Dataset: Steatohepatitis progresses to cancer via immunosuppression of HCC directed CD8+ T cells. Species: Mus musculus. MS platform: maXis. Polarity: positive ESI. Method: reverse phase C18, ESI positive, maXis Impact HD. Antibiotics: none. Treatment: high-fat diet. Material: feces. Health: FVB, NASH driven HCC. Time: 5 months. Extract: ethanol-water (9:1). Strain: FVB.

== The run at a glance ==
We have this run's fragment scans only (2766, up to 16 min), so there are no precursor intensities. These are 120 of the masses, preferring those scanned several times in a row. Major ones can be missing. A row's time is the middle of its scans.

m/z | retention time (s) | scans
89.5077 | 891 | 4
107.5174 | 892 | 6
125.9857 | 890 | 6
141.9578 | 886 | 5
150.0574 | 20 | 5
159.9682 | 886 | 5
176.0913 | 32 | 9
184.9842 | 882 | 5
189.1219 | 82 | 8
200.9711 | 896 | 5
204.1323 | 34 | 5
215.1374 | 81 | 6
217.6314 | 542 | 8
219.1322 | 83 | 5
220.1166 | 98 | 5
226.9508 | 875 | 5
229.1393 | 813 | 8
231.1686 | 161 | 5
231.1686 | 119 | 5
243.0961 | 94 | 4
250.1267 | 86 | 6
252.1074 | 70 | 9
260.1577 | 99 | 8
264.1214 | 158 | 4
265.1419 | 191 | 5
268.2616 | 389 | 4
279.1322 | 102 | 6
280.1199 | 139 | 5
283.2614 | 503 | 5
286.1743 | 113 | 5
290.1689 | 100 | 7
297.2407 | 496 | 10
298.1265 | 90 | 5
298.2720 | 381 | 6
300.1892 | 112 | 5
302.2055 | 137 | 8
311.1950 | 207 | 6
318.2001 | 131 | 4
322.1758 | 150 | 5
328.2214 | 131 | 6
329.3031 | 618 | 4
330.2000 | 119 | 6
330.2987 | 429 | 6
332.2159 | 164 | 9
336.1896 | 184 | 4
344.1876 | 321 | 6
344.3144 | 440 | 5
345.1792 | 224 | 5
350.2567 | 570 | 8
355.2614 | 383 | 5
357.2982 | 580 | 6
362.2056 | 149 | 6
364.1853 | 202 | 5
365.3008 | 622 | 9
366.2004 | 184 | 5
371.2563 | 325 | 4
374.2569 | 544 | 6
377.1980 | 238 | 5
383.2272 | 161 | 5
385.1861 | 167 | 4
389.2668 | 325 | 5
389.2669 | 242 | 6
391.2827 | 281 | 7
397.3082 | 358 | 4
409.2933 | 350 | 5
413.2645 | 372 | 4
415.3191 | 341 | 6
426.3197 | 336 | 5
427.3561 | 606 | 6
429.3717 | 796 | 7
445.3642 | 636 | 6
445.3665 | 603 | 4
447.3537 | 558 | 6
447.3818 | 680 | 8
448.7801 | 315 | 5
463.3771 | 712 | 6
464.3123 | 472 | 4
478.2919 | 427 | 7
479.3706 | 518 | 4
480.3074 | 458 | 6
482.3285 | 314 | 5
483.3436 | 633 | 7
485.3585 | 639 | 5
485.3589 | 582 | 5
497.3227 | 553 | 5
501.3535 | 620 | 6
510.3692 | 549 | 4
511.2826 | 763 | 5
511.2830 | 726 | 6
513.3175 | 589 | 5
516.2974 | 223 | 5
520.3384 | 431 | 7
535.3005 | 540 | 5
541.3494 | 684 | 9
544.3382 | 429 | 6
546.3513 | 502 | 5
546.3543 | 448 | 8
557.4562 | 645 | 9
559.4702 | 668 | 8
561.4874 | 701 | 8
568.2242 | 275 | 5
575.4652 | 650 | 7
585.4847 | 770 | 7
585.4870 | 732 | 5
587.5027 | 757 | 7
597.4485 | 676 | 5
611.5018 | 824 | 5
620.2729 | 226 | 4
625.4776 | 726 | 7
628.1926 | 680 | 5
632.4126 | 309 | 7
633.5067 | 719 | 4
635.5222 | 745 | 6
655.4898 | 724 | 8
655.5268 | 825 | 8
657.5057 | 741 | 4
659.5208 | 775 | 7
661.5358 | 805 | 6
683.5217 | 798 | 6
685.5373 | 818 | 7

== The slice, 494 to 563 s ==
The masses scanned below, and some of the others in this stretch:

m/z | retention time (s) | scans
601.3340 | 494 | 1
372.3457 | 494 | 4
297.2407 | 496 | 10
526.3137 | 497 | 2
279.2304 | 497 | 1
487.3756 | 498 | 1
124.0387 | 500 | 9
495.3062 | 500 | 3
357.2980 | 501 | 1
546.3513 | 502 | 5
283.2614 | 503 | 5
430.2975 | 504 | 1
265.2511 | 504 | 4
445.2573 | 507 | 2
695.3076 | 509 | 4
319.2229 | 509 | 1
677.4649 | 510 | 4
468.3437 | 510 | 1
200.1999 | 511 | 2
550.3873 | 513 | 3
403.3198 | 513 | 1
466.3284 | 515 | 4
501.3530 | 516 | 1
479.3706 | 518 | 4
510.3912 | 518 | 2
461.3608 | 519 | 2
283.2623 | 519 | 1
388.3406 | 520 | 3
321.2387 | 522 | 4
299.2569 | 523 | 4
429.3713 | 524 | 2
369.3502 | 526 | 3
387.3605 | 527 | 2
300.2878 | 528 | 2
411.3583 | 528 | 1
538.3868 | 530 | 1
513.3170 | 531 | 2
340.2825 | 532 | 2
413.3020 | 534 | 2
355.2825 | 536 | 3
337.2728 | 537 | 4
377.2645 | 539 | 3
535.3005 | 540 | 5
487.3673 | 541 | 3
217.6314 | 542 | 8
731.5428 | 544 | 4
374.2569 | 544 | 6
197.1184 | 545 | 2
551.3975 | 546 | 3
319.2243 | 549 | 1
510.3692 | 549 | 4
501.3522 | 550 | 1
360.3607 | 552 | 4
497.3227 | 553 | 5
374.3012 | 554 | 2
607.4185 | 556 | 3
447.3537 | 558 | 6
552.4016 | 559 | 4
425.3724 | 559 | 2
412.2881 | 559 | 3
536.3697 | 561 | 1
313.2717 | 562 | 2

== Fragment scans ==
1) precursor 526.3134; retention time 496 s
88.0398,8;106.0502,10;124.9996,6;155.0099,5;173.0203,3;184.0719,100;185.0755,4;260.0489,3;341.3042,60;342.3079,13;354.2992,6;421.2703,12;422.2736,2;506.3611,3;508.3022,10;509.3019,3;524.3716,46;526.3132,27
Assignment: A weak lead: LPS 18:0, C24H48NO9P, [M+H]+. Estimated probability 0.56.
Peak assignments:
  m/z 526.3132 C24H49NO9P+ (precursor)
  m/z 508.3022 C24H47NO8P+ (loss of H2O)
  m/z 421.2703 C21H42O6P+
  m/z 354.2992 C21H40NO3+
  m/z 341.3042 C21H41O3+
  m/z 184.0719 C5H15NO4P+
  m/z 155.0099 C3H8O5P+
  m/z 124.9996 C2H6O4P+
  m/z 106.0502 C3H8NO3+
  m/z 88.0398 C3H6NO2+

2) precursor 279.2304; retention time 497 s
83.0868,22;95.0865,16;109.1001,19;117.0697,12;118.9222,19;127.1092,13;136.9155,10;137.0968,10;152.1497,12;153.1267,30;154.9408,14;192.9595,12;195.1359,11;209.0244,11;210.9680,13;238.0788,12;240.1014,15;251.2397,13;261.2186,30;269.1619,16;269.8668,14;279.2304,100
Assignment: A weak lead: FA 18:3, C18H30O2, [M+H]+.

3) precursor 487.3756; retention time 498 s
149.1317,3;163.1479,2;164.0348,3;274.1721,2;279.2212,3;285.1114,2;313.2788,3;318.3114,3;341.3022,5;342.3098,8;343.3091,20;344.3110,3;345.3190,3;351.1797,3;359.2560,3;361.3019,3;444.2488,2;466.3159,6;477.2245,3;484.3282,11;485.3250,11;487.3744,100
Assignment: Fragments with one fitting formula: 163.1479 C12H19+, 149.1317 C11H17+.

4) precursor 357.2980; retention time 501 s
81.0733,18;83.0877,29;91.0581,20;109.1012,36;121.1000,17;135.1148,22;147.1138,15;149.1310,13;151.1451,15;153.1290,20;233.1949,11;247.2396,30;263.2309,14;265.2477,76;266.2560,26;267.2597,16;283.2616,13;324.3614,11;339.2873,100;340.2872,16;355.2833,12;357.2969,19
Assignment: Best ion formula, uncertain: C21H41O4+. A better scan would help confirm this. Some main peaks are unassigned, so the spectrum may be mixed.

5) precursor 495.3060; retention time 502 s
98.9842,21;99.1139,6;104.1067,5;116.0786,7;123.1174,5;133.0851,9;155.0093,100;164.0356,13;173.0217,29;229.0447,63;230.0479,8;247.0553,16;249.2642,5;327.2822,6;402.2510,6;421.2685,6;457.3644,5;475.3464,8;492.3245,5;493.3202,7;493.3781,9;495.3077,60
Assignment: A weak lead: LPG O-18:2, C24H47O8P, [M+H]+. Estimated probability 0.70.
Peak assignments:
  m/z 495.3077 C24H48O8P+ (precursor)
  m/z 421.2685 C21H42O6P+ (loss of C3H6O2)
  m/z 229.0447 C6H14O7P+
  m/z 155.0093 C3H8O5P+
  m/z 133.0851 C6H13O3+
  m/z 123.1174 C9H15+
  m/z 98.9842 H4O4P+

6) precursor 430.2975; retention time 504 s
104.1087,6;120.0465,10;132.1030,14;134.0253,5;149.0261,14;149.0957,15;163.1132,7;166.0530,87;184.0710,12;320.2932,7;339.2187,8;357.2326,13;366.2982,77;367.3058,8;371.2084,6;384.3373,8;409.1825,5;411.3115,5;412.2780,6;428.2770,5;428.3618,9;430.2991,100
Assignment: Likely formula C23H43NO4S ([M+H]+, ion C23H44NO4S+). Estimated probability 0.98.
Peak assignments:
  m/z 430.2991 C23H44NO4S+ (precursor)
  m/z 366.2982 C22H40NO3+ (loss of CH4OS)
  m/z 320.2932 C21H38NO+
  m/z 166.0530 C5H12NO3S+
  m/z 163.1132 C8H19OS+
  m/z 149.0957 C10H13O+
  m/z 149.0261 C5H9O3S+
  m/z 134.0253 C4H8NO2S+
  m/z 120.0465 C4H10NOS+

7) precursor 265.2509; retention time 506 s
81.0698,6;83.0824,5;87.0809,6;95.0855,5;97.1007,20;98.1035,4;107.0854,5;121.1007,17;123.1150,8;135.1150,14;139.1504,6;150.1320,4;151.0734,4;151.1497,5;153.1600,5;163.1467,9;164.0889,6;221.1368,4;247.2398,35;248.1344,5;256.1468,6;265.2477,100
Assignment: Candidate ion formulas, none certain: C18H33O+ 0.95. Assuming C18H33O+: peaks explained: 247.2398 C18H31+, 163.1467 C12H19+, 135.1150 C10H15+, 123.1150 C9H15+, 121.1007 C9H13+, 107.0854 C8H11+, 97.1007 C7H13+, 95.0855 C7H11+, 87.0809 C5H11O+, 81.0698 C6H9+. Precursor loses H2O to 247.2398.

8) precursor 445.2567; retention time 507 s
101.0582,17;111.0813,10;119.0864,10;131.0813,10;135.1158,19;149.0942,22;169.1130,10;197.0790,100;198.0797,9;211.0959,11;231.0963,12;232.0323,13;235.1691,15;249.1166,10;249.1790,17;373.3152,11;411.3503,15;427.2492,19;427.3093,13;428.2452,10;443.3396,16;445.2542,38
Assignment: Best ion formula, uncertain: C26H37O6+. Estimated probability 0.68.
Peak assignments:
  m/z 445.2542 C26H37O6+ (precursor)
  m/z 427.2492 C26H35O5+ (loss of H2O)
  m/z 235.1691 C15H23O2+
  m/z 211.0959 C11H15O4+
  m/z 197.0790 C10H13O4+
  m/z 149.0942 C10H13O+
  m/z 135.1158 C10H15+
  m/z 119.0864 C9H11+
  m/z 111.0813 C7H11O+
  m/z 101.0582 C5H9O2+
Possible structures for C26H36O6 [M+H]+ (probability):
  Bufotalin, CC(=O)OC1CC2(O)C3CCC4CC(O)CCC4(C)C3CCC2(C)C1c1ccc(=O)oc1 7%
  CCCCC(CCCCCOc1ccc(C(=O)O)c(O)c1CCC)c1cccc(O)c1O 4%
  CCCc1c(OCCCCCCc2cc(C)c(O)c(O)c2C)ccc(C(=O)OCC)c1O 3%
  other 86%

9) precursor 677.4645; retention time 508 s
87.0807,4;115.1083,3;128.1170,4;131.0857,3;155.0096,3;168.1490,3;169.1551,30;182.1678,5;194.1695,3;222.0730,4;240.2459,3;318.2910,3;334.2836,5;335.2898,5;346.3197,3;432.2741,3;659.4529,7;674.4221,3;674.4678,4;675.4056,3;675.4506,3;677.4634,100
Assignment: Precursor loses H2O to 659.4529. Fragments with one fitting formula: 131.0857 C10H11+.

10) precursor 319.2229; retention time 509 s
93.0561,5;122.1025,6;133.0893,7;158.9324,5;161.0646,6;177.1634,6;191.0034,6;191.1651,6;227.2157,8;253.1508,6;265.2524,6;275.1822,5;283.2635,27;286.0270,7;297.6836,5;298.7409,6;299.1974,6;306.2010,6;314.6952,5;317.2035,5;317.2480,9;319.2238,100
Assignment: Best ion formula, uncertain: C20H31O3+. A better scan would help confirm this.

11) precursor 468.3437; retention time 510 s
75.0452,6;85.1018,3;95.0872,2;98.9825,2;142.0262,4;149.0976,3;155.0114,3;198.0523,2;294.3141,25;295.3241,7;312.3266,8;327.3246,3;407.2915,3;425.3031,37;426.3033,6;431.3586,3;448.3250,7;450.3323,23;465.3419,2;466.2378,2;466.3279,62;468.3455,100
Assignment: Composition C23H51NO6P+; not identified further. Estimated probability 1.00.
Peak assignments:
  m/z 468.3455 C23H51NO6P+ (precursor)
  m/z 450.3323 C23H49NO5P+ (loss of H2O)
  m/z 425.3031 C21H46O6P+ (loss of C2H5N)
  m/z 407.2915 C21H44O5P+ (loss of C2H7NO)
  m/z 327.3246 C21H43O2+
  m/z 312.3266 C20H42NO+
  m/z 294.3141 C20H40N+
  m/z 142.0262 C2H9NO4P+
  m/z 98.9825 H4O4P+
  m/z 85.1018 C6H13+
  m/z 75.0452 C3H7O2+

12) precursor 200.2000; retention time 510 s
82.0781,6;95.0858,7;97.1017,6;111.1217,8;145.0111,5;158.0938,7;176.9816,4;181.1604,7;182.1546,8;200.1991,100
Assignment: Composition C12H26NO+; not identified further. A better scan would help confirm this.

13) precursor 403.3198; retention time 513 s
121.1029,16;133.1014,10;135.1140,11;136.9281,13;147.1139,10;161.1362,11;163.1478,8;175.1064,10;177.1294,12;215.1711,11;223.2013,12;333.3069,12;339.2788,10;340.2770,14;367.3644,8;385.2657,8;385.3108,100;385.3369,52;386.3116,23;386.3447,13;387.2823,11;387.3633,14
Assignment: Best ion formula, uncertain: C26H43O3+. Some main peaks are unassigned, so the spectrum may be mixed.

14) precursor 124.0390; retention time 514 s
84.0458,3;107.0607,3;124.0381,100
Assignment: Composition C6H6NO2+; not identified further. A better scan would help confirm this.

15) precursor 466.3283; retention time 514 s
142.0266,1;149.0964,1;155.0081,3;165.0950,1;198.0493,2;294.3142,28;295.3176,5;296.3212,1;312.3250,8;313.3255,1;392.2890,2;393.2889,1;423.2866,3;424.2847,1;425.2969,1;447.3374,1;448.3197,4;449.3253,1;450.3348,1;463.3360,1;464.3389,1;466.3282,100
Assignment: Likely formula C23H48NO6P ([M+H]+, ion C23H49NO6P+). Estimated probability 0.96. Likely class: Glycerophospholipids.
Peak assignments:
  m/z 466.3282 C23H49NO6P+ (precursor)
  m/z 448.3197 C23H47NO5P+ (loss of H2O)
  m/z 425.2969 C21H46O6P+ (loss of C2H3N)
  m/z 423.2866 C21H44O6P+ (loss of C2H5N)
  m/z 392.2890 C20H43NO4P+ (loss of C3H6O2)
  m/z 312.3250 C20H42NO+
  m/z 294.3142 C20H40N+
  m/z 155.0081 C3H8O5P+
Possible structures for C23H48NO6P [M+H]+ (probability):
  CCCCCCCCC=CCCCCCCCCNCCOP(=O)(O)OCC(O)CO (in silico) 9%
  other 91%

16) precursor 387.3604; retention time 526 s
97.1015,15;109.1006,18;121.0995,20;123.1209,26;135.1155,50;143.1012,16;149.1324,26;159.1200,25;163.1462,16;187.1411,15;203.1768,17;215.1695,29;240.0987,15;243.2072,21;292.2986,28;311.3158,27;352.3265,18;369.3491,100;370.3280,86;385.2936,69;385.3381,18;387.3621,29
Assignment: Best ion formula, uncertain: C27H47O+. Some main peaks are unassigned, so the spectrum may be mixed.

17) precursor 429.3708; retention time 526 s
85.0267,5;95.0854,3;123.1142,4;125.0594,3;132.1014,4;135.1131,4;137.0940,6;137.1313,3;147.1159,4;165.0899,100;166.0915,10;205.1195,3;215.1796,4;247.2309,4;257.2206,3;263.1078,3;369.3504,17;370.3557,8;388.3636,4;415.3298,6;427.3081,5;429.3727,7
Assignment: Composition C29H49O2+; not identified further. Estimated probability 0.97.
Peak assignments:
  m/z 429.3727 C29H49O2+ (precursor)
  m/z 369.3504 C27H45+ (loss of C2H4O2)
  m/z 215.1796 C16H23+
  m/z 165.0899 C10H13O2+
  m/z 137.0940 C9H13O+
  m/z 85.0267 C4H5O2+

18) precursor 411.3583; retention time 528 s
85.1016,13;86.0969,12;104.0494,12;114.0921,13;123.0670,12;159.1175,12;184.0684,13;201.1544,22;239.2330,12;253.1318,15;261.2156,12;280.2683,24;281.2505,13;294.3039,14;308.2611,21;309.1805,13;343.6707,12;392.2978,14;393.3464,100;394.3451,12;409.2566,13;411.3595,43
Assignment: Candidate ion formulas, none certain: C24H47N2O3+ 0.49. Precursor loses H2O to 393.3464. Fragments with one fitting formula: 114.0921 C6H12NO+, 104.0494 C7H6N+, 86.0969 C5H12N+, 85.1016 C6H13+.

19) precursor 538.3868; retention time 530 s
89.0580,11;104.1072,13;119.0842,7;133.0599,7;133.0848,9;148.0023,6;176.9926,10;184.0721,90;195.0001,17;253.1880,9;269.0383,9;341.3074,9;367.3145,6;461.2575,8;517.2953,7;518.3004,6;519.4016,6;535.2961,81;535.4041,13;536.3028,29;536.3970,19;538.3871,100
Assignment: Lipid: LPC 19:0 (C27H56NO7P, [M+H]+).
Peak assignments:
  m/z 538.3871 C27H57NO7P+ (precursor)
  m/z 184.0721 C5H15NO4P+
  m/z 176.9926 C5H6O5P+
  m/z 119.0842 C9H11+
  m/z 104.1072 C5H14NO+

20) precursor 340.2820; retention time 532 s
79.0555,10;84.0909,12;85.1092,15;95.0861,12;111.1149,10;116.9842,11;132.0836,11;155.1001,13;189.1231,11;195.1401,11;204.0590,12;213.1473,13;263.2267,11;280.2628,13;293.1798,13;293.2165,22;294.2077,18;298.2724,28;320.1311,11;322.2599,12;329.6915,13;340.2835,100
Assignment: Best ion formula, uncertain: C20H38NO3+. A better scan would help confirm this.

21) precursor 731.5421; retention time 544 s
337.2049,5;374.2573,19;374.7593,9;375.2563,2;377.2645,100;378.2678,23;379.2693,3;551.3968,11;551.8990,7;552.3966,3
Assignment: Composition C42H76NaO8+; not identified further. Estimated probability 0.99.
Peak assignments:
  m/z 551.3968 C32H55O7+

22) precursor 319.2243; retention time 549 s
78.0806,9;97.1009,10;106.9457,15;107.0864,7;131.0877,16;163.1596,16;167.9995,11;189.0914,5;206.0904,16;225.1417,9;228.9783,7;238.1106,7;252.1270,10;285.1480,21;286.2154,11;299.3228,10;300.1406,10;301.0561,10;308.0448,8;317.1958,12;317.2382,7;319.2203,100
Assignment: Fragments with one fitting formula: 107.0864 C8H11+, 97.1009 C7H13+.

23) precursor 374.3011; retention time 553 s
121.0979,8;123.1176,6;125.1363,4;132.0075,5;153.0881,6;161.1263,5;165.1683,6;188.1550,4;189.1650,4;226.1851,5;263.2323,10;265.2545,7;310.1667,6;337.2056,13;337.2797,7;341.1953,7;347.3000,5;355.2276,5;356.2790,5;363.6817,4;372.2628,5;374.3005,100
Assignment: Fragments with one fitting formula: 123.1176 C9H15+.

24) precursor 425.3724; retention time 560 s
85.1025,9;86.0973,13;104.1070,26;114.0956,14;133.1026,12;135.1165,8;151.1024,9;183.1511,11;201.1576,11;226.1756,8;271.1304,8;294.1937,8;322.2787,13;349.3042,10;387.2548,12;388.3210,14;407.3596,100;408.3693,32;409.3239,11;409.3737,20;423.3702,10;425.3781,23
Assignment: Candidate ion formulas, none certain: C25H49N2O3+ 0.93. The first would be C25H48N2O3 as [M+H]+. Assuming C25H49N2O3+: assigned ions: 407.3596 C25H47N2O2+, 201.1576 C10H21N2O2+, 135.1165 C10H15+, 104.1070 C5H14NO+, 86.0973 C5H12N+. Precursor loses H2O to 407.3596.

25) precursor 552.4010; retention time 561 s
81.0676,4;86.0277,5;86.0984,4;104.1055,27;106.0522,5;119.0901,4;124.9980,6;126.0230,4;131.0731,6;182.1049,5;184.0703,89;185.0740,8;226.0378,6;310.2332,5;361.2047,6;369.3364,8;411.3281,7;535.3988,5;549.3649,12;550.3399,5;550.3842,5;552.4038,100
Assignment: Lipid: LPC 20:0 (C28H58NO7P, [M+H]+).
Peak assignments:
  m/z 552.4038 C28H59NO7P+ (precursor)
  m/z 369.3364 C23H45O3+
  m/z 124.9980 C2H6O4P+
  m/z 104.1055 C5H14NO+

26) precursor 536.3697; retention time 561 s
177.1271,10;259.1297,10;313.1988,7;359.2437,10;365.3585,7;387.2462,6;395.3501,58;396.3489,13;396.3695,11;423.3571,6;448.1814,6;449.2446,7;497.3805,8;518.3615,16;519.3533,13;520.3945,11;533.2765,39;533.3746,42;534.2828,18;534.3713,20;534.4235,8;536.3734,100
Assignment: [M+H]+ of LPE 22:1, C27H54NO7P (rule-based lipid annotation).
Peak assignments:
  m/z 536.3734 C27H55NO7P+ (precursor)
  m/z 518.3615 C27H53NO6P+ (loss of H2O)
  m/z 423.3571 C23H52O4P+
  m/z 395.3501 C25H47O3+
  m/z 387.2462 C17H40O7P+
  m/z 177.1271 C12H17O+

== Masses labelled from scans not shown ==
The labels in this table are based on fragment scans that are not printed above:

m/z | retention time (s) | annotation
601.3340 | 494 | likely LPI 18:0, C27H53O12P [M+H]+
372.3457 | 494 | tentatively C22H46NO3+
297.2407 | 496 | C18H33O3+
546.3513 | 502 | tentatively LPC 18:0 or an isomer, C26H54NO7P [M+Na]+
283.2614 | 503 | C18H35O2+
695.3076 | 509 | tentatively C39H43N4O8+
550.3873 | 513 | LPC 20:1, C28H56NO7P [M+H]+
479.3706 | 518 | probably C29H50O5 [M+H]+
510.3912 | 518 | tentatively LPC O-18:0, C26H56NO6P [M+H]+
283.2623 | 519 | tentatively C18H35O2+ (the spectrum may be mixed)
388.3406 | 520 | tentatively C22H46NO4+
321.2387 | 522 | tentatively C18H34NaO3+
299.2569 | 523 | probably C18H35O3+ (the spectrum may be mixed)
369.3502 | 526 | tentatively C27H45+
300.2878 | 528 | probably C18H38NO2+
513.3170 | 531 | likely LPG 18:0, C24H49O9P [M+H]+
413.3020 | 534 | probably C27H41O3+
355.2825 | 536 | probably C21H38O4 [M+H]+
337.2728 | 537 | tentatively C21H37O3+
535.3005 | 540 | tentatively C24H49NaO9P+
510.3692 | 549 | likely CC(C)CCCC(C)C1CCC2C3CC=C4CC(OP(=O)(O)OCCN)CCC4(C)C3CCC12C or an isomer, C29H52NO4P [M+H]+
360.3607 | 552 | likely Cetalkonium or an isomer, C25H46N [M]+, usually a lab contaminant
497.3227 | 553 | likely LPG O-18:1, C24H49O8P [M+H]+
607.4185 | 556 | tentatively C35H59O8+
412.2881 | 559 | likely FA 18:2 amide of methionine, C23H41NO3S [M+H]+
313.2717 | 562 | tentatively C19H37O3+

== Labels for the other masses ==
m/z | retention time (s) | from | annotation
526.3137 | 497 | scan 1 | tentatively LPS 18:0, C24H48NO9P [M+H]+
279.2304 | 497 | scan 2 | tentatively FA 18:3, C18H30O2 [M+H]+
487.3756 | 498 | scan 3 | no label
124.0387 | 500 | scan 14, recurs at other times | probably C6H6NO2+ (perhaps background, or a peak's tail)
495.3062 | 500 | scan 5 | tentatively LPG O-18:2, C24H47O8P [M+H]+
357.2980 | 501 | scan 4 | tentatively C21H41O4+ (the spectrum may be mixed)
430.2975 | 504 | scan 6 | probably C23H43NO4S [M+H]+
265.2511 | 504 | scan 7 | no label
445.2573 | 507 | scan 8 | tentatively C26H37O6+
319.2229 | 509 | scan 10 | tentatively C20H31O3+
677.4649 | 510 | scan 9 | no label
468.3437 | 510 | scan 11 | C23H51NO6P+
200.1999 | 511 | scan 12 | probably C12H26NO+
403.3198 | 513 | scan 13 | tentatively C26H43O3+ (the spectrum may be mixed)
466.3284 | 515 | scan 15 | probably C23H48NO6P [M+H]+
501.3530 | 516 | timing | probably [M+Na]+ of the molecule that gives 479.3706 (C29H50O5)
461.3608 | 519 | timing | probably [M+H-H2O]+ of the molecule that gives 479.3706 (C29H50O5)
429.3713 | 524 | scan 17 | C29H49O2+
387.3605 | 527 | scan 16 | tentatively C27H47O+ (the spectrum may be mixed)
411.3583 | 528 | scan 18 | no label
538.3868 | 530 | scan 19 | LPC 19:0, C27H56NO7P [M+H]+
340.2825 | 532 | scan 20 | tentatively C20H38NO3+
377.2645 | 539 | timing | probably [M+Na]+ of the molecule that gives 355.2825 (C21H38O4)
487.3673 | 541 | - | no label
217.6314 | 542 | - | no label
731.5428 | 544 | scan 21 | C42H76NaO8+
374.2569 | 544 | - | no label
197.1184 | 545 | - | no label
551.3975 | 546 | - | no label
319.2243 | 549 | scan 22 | no label
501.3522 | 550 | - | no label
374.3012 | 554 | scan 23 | no label
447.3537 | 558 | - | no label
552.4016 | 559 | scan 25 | LPC 20:0, C28H58NO7P [M+H]+
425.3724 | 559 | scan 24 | no label
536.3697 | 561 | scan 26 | LPE 22:1, C27H54NO7P [M+H]+

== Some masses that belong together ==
- At 518 s, 3 masses probably come from one molecule, C29H50O5: 479.3706 [M+H]+, 501.3530 [M+Na]+ and 461.3608 [M+H-H2O]+.
- At 536 s, 2 masses probably come from one molecule, C21H38O4: 355.2825 [M+H]+ and 377.2645 [M+Na]+.